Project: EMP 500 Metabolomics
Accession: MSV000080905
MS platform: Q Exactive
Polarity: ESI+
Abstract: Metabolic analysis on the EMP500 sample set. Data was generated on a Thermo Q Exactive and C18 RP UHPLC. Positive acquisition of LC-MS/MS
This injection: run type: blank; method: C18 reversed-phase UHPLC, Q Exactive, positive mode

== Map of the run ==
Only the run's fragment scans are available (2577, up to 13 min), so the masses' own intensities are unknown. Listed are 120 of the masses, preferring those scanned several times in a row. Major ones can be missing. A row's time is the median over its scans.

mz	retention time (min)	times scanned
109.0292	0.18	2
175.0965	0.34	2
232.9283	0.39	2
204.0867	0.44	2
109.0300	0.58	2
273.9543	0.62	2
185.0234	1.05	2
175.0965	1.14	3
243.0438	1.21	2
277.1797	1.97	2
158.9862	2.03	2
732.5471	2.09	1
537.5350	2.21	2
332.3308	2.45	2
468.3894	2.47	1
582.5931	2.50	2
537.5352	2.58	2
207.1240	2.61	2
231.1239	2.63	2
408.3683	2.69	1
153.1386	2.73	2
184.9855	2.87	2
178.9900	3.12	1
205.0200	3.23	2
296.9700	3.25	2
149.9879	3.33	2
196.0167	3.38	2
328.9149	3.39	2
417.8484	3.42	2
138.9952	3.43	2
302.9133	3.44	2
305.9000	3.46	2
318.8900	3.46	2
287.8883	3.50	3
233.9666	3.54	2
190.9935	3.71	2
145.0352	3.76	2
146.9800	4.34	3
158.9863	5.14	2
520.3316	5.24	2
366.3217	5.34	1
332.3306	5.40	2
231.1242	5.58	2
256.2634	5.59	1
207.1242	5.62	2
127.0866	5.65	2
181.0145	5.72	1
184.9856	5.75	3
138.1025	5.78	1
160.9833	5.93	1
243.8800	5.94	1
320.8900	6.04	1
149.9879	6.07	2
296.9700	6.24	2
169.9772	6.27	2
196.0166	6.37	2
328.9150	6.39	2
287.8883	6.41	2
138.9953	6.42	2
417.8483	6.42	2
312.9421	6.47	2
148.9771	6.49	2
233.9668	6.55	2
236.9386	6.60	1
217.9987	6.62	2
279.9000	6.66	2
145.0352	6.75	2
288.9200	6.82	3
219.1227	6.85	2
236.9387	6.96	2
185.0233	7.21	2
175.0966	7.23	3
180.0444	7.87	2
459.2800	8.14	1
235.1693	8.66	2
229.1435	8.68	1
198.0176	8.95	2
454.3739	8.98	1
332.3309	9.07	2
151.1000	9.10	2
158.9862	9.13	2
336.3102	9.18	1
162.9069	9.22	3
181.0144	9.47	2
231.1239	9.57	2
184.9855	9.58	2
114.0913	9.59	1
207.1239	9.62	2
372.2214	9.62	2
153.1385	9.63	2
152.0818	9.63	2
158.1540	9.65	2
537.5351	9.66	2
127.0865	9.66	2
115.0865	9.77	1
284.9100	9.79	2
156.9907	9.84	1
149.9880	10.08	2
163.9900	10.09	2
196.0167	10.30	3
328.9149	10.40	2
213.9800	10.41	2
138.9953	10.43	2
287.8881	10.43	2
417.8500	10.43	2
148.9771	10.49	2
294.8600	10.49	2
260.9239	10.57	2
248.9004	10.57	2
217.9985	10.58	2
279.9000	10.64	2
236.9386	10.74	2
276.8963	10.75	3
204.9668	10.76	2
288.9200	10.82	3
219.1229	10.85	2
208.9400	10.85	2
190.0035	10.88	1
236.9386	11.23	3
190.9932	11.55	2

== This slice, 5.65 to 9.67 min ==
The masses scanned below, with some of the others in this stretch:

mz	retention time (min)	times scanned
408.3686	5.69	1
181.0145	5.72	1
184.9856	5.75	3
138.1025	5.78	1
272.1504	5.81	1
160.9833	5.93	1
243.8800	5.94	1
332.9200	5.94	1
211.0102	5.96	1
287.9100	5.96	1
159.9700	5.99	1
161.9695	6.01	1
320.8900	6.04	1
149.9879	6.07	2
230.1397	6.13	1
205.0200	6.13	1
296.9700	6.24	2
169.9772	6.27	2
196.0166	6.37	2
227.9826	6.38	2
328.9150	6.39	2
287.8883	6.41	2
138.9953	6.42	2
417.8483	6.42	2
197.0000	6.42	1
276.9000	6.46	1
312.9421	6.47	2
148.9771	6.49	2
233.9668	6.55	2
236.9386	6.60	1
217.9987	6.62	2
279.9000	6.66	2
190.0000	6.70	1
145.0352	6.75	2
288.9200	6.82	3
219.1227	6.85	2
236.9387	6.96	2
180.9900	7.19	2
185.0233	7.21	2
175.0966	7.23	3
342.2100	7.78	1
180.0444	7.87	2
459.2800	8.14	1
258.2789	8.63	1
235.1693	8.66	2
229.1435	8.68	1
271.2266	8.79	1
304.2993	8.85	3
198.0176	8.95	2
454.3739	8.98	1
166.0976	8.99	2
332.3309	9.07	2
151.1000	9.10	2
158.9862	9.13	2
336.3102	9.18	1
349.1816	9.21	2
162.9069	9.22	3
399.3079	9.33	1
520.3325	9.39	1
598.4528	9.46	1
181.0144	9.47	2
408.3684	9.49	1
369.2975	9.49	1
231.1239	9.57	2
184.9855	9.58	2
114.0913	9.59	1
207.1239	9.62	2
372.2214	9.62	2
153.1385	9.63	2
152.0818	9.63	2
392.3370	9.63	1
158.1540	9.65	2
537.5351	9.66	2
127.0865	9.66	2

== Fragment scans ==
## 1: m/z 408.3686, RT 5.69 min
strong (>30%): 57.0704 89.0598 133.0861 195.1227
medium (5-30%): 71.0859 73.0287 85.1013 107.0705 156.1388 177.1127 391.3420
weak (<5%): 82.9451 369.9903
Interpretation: The ion is C22H50NO5+. Likely class: Organooxygen compounds.
Peaks:
- 57.0704: C4H9+
- 71.0859: C5H11+
- 73.0287: C3H5O2+
- 85.1013: C6H13+
- 107.0705: C4H11O3+
- 156.1388: C9H18NO+
- 195.1227: C8H19O5+
- 391.3420: C22H47O5+

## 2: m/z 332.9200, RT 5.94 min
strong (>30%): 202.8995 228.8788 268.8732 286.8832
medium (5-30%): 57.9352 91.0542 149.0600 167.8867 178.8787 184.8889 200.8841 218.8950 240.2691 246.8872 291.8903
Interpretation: Likely inorganic or metal-containing ion.

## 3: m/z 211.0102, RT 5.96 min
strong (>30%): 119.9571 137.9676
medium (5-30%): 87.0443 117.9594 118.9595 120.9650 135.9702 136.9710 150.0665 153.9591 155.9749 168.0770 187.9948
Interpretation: No confident formula. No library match.

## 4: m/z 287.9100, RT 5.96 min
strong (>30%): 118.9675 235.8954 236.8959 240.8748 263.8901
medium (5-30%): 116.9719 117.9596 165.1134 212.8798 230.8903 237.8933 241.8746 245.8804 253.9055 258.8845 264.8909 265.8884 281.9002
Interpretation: Likely inorganic or metal-containing ion.

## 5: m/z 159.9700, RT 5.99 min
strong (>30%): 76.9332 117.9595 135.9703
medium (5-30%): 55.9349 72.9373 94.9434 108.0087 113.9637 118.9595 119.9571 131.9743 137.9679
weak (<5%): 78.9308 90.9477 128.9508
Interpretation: Likely inorganic or metal-containing ion.

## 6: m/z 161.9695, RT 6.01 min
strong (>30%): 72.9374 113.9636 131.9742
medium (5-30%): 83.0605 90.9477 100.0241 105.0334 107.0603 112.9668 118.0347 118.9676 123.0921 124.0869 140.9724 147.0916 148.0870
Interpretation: No confident formula. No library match.

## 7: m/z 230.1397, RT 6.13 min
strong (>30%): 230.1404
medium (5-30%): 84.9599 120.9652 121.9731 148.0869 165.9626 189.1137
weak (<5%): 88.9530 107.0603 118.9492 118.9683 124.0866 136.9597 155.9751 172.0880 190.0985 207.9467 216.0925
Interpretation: Best ion formula, uncertain: C12H16N5+.

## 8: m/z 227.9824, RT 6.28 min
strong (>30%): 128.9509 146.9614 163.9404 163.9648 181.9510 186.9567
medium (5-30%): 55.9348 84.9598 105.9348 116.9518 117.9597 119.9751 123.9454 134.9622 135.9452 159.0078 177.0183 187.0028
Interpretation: Likely inorganic or metal-containing ion.

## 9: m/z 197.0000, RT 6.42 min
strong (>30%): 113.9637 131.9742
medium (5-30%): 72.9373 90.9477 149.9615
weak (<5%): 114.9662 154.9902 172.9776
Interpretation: Likely inorganic or metal-containing ion.

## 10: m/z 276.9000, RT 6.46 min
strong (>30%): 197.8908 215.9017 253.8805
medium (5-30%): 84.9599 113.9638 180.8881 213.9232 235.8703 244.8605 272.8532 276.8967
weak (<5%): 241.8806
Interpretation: Likely inorganic or metal-containing ion.

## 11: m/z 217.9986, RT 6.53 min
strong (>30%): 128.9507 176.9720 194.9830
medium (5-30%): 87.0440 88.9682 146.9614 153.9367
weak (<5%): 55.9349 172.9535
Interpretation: Likely inorganic or metal-containing ion.

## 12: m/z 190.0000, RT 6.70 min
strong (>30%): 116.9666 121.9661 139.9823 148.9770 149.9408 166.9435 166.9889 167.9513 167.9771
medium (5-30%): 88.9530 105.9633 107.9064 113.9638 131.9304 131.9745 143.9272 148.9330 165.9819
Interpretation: Likely inorganic or metal-containing ion.

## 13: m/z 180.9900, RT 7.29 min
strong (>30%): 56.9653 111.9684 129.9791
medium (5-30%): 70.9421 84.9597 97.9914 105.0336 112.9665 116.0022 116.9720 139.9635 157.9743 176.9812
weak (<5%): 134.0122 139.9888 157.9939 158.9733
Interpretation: Likely inorganic or metal-containing ion.

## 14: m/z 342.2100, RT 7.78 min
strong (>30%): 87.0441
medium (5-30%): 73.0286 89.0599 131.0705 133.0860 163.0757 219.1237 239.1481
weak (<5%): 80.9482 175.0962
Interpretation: C14H32NO8+; most likely C14H28O8 as [M+NH4]+. No structure assigned.
Peaks:
- 73.0286: C3H5O2+
- 87.0441: C4H7O2+
- 89.0599: C4H9O2+
- 131.0705: C6H11O3+
- 133.0860: C6H13O3+
- 163.0757: C10H11O2+
- 175.0962: C8H15O4+
- 239.1481: C10H23O6+
Chance of each structure for C14H28O8 [M+NH4]+:
- formylmethyl hexaethylene glycol, O=CCOCCOCCOCCOCCOCCOCCO: 0.18
- O=C(O)CCCOCCOCCOCCOCCOCCO (in silico): 0.05
- other: 0.77

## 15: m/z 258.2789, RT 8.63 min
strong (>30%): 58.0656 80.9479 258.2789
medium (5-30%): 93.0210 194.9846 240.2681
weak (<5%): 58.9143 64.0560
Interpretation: The ion is C16H36NO+.
Peaks:
- 58.0656: C3H8N+
- 240.2681: C16H34N+
- 258.2789: precursor

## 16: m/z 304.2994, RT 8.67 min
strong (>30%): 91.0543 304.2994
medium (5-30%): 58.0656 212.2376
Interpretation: The ion is C21H38N+.
Peaks:
- 58.0656: C3H8N+
- 91.0543: C7H7+
- 212.2376: C14H30N+
- 304.2994: precursor

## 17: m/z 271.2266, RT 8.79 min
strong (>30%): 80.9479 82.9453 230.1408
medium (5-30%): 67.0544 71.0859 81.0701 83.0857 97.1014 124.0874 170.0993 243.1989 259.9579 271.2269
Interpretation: Small ions: 97.1014 C7H13+, 83.0857 C6H11+, 81.0701 C6H9+, 71.0859 C5H11+, 67.0544 C5H7+. No confident formula. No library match.

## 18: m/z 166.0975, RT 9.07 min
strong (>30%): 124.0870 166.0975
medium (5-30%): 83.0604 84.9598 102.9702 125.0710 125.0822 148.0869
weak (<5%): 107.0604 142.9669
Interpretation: C8H12N3O+; most likely C8H11N3O as [M+H]+. No structure assigned.
Peaks:
- 83.0604: C4H7N2+
- 107.0604: C6H7N2+
- 124.0870: C6H10N3+
- 125.0710: C6H9N2O+
- 148.0869: C8H10N3+
- 166.0975: precursor
Chance of each structure for C8H11N3O [M+H]+:
- N-(2,4-diaminophenyl)acetamide, CC(=O)Nc1ccc(N)cc1N: 0.08
- CC(=O)Nc1cnc(C)nc1C (in silico): 0.05
- N-(2,5-dimethylpyrimidin-4-yl)acetamide, CC(=O)Nc1nc(C)ncc1C (in silico): 0.03
- other: 0.84

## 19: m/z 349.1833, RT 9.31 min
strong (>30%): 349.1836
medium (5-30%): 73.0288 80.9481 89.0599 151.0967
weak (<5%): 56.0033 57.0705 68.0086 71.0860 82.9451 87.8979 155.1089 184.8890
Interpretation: [M+Na]+ of C14H30O8: heptaethylene glycol, OCCOCCOCCOCCOCCOCCOCCO. This ion alone may not settle the call.
Peaks:
- 57.0705: C4H9+
- 71.0860: C5H11+
- 73.0288: C3H5O2+
- 89.0599: C4H9O2+ (piece *CCOCCO)
- 151.0967: C6H15O4+ (piece *OCCOCCOCCO)
- 349.1836: precursor

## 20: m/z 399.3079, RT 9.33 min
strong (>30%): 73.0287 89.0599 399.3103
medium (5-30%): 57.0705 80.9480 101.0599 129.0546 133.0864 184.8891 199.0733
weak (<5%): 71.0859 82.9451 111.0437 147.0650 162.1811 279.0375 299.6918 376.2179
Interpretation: C21H44NaO5+; most likely C21H44O5 as [M+Na]+. No structure assigned. This ion alone may not settle the call.
Peaks:
- 57.0705: C4H9+
- 71.0859: C5H11+
- 73.0287: C3H5O2+
- 101.0599: C5H9O2+
- 111.0437: C6H7O2+
- 129.0546: C6H9O3+
- 147.0650: C6H11O4+
- 399.3103: precursor

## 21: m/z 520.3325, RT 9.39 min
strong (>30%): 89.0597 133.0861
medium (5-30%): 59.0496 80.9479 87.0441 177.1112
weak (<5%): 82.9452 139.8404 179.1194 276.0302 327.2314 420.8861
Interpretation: Likely undecaethylene glycol, OCCOCCOCCOCCOCCOCCOCCOCCOCCOCCOCCO or a close isomer (C22H46O12, [M+NH4]+).
Peaks:
- 59.0496: C3H7O+
- 87.0441: C4H7O2+
- 89.0597: C4H9O2+
- 133.0861: C6H13O3+
- 177.1112: C8H17O4+
Chance of each structure for C22H46O12 [M+NH4]+:
- undecaethylene glycol, OCCOCCOCCOCCOCCOCCOCCOCCOCCOCCOCCO: 0.39
- other: 0.61

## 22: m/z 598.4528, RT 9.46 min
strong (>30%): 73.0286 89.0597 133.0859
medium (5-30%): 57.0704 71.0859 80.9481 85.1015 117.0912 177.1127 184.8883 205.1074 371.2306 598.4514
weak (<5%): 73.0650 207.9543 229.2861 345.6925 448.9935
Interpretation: C30H64NO10+; most likely C30H60O10 as [M+NH4]+. No structure assigned. Likely class: Carboxylic acids and derivatives.
Peaks:
- 57.0704: C4H9+
- 71.0859: C5H11+
- 73.0286: C3H5O2+
- 73.0650: C4H9O+
- 85.1015: C6H13+
- 89.0597: C4H9O2+
- 117.0912: C6H13O2+
- 133.0859: C6H13O3+
- 177.1127: C8H17O4+
- 205.1074: C9H17O5+
- 598.4514: precursor
Chance of each structure for C30H60O10 [M+NH4]+:
- CCCCCCCCCCCCCOCCOCCOCCOCCOCCOCCOCCOCCOC=O (in silico): 0.18
- CCCCCCCCCCCCCOCCOCCOCCOCCOCCOCCOCCOCCC(=O)O: 0.04
- other: 0.78

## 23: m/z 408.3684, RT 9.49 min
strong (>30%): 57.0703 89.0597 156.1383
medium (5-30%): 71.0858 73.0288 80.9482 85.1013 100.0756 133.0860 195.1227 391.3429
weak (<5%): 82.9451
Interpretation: The ion is C22H50NO5+.
Peaks:
- 57.0703: C4H9+
- 71.0858: C5H11+
- 73.0288: C3H5O2+
- 85.1013: C6H13+
- 156.1383: C9H18NO+
- 195.1227: C8H19O5+
- 391.3429: C22H47O5+

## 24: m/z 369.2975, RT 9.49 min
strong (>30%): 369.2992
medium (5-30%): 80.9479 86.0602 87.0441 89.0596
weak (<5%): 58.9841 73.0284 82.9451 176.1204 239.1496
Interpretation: The ion is C20H42NaO4+. This ion alone may not settle the call.

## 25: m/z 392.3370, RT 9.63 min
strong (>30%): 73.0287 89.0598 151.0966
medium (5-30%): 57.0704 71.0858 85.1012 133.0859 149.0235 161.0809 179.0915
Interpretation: Best ion formula, uncertain: C21H46NO5+.
Peaks:
- 57.0704: C4H9+
- 71.0858: C5H11+
- 73.0287: C3H5O2+
- 85.1012: C6H13+
- 151.0966: C6H15O4+
- 161.0809: C7H13O4+
- 179.0915: C7H15O5+

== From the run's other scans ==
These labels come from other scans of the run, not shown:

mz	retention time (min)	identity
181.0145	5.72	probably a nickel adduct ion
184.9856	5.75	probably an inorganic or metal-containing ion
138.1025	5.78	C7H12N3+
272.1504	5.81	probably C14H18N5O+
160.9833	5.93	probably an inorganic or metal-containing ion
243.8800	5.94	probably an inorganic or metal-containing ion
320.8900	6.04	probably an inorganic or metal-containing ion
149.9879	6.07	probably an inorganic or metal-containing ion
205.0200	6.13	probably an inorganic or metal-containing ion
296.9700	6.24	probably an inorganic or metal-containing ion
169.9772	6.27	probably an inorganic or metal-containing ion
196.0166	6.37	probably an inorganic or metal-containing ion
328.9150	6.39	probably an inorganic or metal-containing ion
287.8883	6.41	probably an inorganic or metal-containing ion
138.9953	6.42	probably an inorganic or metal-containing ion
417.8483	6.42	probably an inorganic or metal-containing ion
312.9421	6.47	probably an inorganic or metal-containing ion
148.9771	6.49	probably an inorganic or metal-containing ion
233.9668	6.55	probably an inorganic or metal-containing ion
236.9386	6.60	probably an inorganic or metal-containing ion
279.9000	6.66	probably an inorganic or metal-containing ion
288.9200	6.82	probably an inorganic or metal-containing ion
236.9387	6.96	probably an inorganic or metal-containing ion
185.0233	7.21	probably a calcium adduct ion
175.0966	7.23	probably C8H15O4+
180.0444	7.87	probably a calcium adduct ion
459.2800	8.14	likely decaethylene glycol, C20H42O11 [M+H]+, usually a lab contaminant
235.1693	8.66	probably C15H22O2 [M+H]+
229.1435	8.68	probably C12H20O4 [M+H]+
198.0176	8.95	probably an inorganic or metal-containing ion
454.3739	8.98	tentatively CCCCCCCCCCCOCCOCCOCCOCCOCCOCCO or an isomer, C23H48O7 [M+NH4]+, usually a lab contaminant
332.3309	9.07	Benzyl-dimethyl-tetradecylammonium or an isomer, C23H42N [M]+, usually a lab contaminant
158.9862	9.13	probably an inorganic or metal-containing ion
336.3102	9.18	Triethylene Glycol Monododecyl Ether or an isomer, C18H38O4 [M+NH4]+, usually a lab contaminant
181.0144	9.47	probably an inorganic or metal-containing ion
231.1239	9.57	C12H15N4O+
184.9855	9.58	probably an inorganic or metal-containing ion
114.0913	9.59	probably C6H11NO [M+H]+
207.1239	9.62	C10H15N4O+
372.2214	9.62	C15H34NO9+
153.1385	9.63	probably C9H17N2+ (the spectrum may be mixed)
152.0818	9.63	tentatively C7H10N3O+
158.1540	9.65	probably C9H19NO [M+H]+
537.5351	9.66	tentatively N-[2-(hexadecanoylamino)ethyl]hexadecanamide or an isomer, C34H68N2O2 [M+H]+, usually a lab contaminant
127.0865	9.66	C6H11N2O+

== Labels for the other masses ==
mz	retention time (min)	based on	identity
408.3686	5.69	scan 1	C22H50NO5+
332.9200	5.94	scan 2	probably an inorganic or metal-containing ion
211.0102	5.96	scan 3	unassigned
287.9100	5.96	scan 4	probably an inorganic or metal-containing ion
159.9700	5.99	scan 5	probably an inorganic or metal-containing ion
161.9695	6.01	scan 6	unassigned
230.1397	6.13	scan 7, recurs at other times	tentatively C12H16N5+ (perhaps background, or a peak's tail)
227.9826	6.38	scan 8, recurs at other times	probably an inorganic or metal-containing ion (perhaps background, or a peak's tail)
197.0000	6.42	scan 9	probably an inorganic or metal-containing ion
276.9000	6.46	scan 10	probably an inorganic or metal-containing ion
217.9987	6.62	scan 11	probably an inorganic or metal-containing ion
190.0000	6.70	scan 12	probably an inorganic or metal-containing ion
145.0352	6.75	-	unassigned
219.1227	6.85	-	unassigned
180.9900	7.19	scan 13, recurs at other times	probably an inorganic or metal-containing ion (perhaps background, or a peak's tail)
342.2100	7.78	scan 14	probably C14H28O8 [M+NH4]+
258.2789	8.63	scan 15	C16H36NO+
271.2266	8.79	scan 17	unassigned
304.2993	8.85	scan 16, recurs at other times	C21H38N+ (perhaps background, or a peak's tail)
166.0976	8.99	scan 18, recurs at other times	probably C8H11N3O [M+H]+ (perhaps background, or a peak's tail)
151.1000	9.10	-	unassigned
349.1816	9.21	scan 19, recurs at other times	likely heptaethylene glycol, C14H30O8 [M+Na]+, usually a lab contaminant (perhaps background, or a peak's tail)
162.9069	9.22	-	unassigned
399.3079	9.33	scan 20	probably C21H44O5 [M+Na]+
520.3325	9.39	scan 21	likely undecaethylene glycol or an isomer, C22H46O12 [M+NH4]+, usually a lab contaminant
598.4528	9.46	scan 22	probably C30H60O10 [M+NH4]+, in a PEG-type series, so probably a contaminant
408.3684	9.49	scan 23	C22H50NO5+
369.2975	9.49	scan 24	probably C20H42NaO4+
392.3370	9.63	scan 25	tentatively C21H46NO5+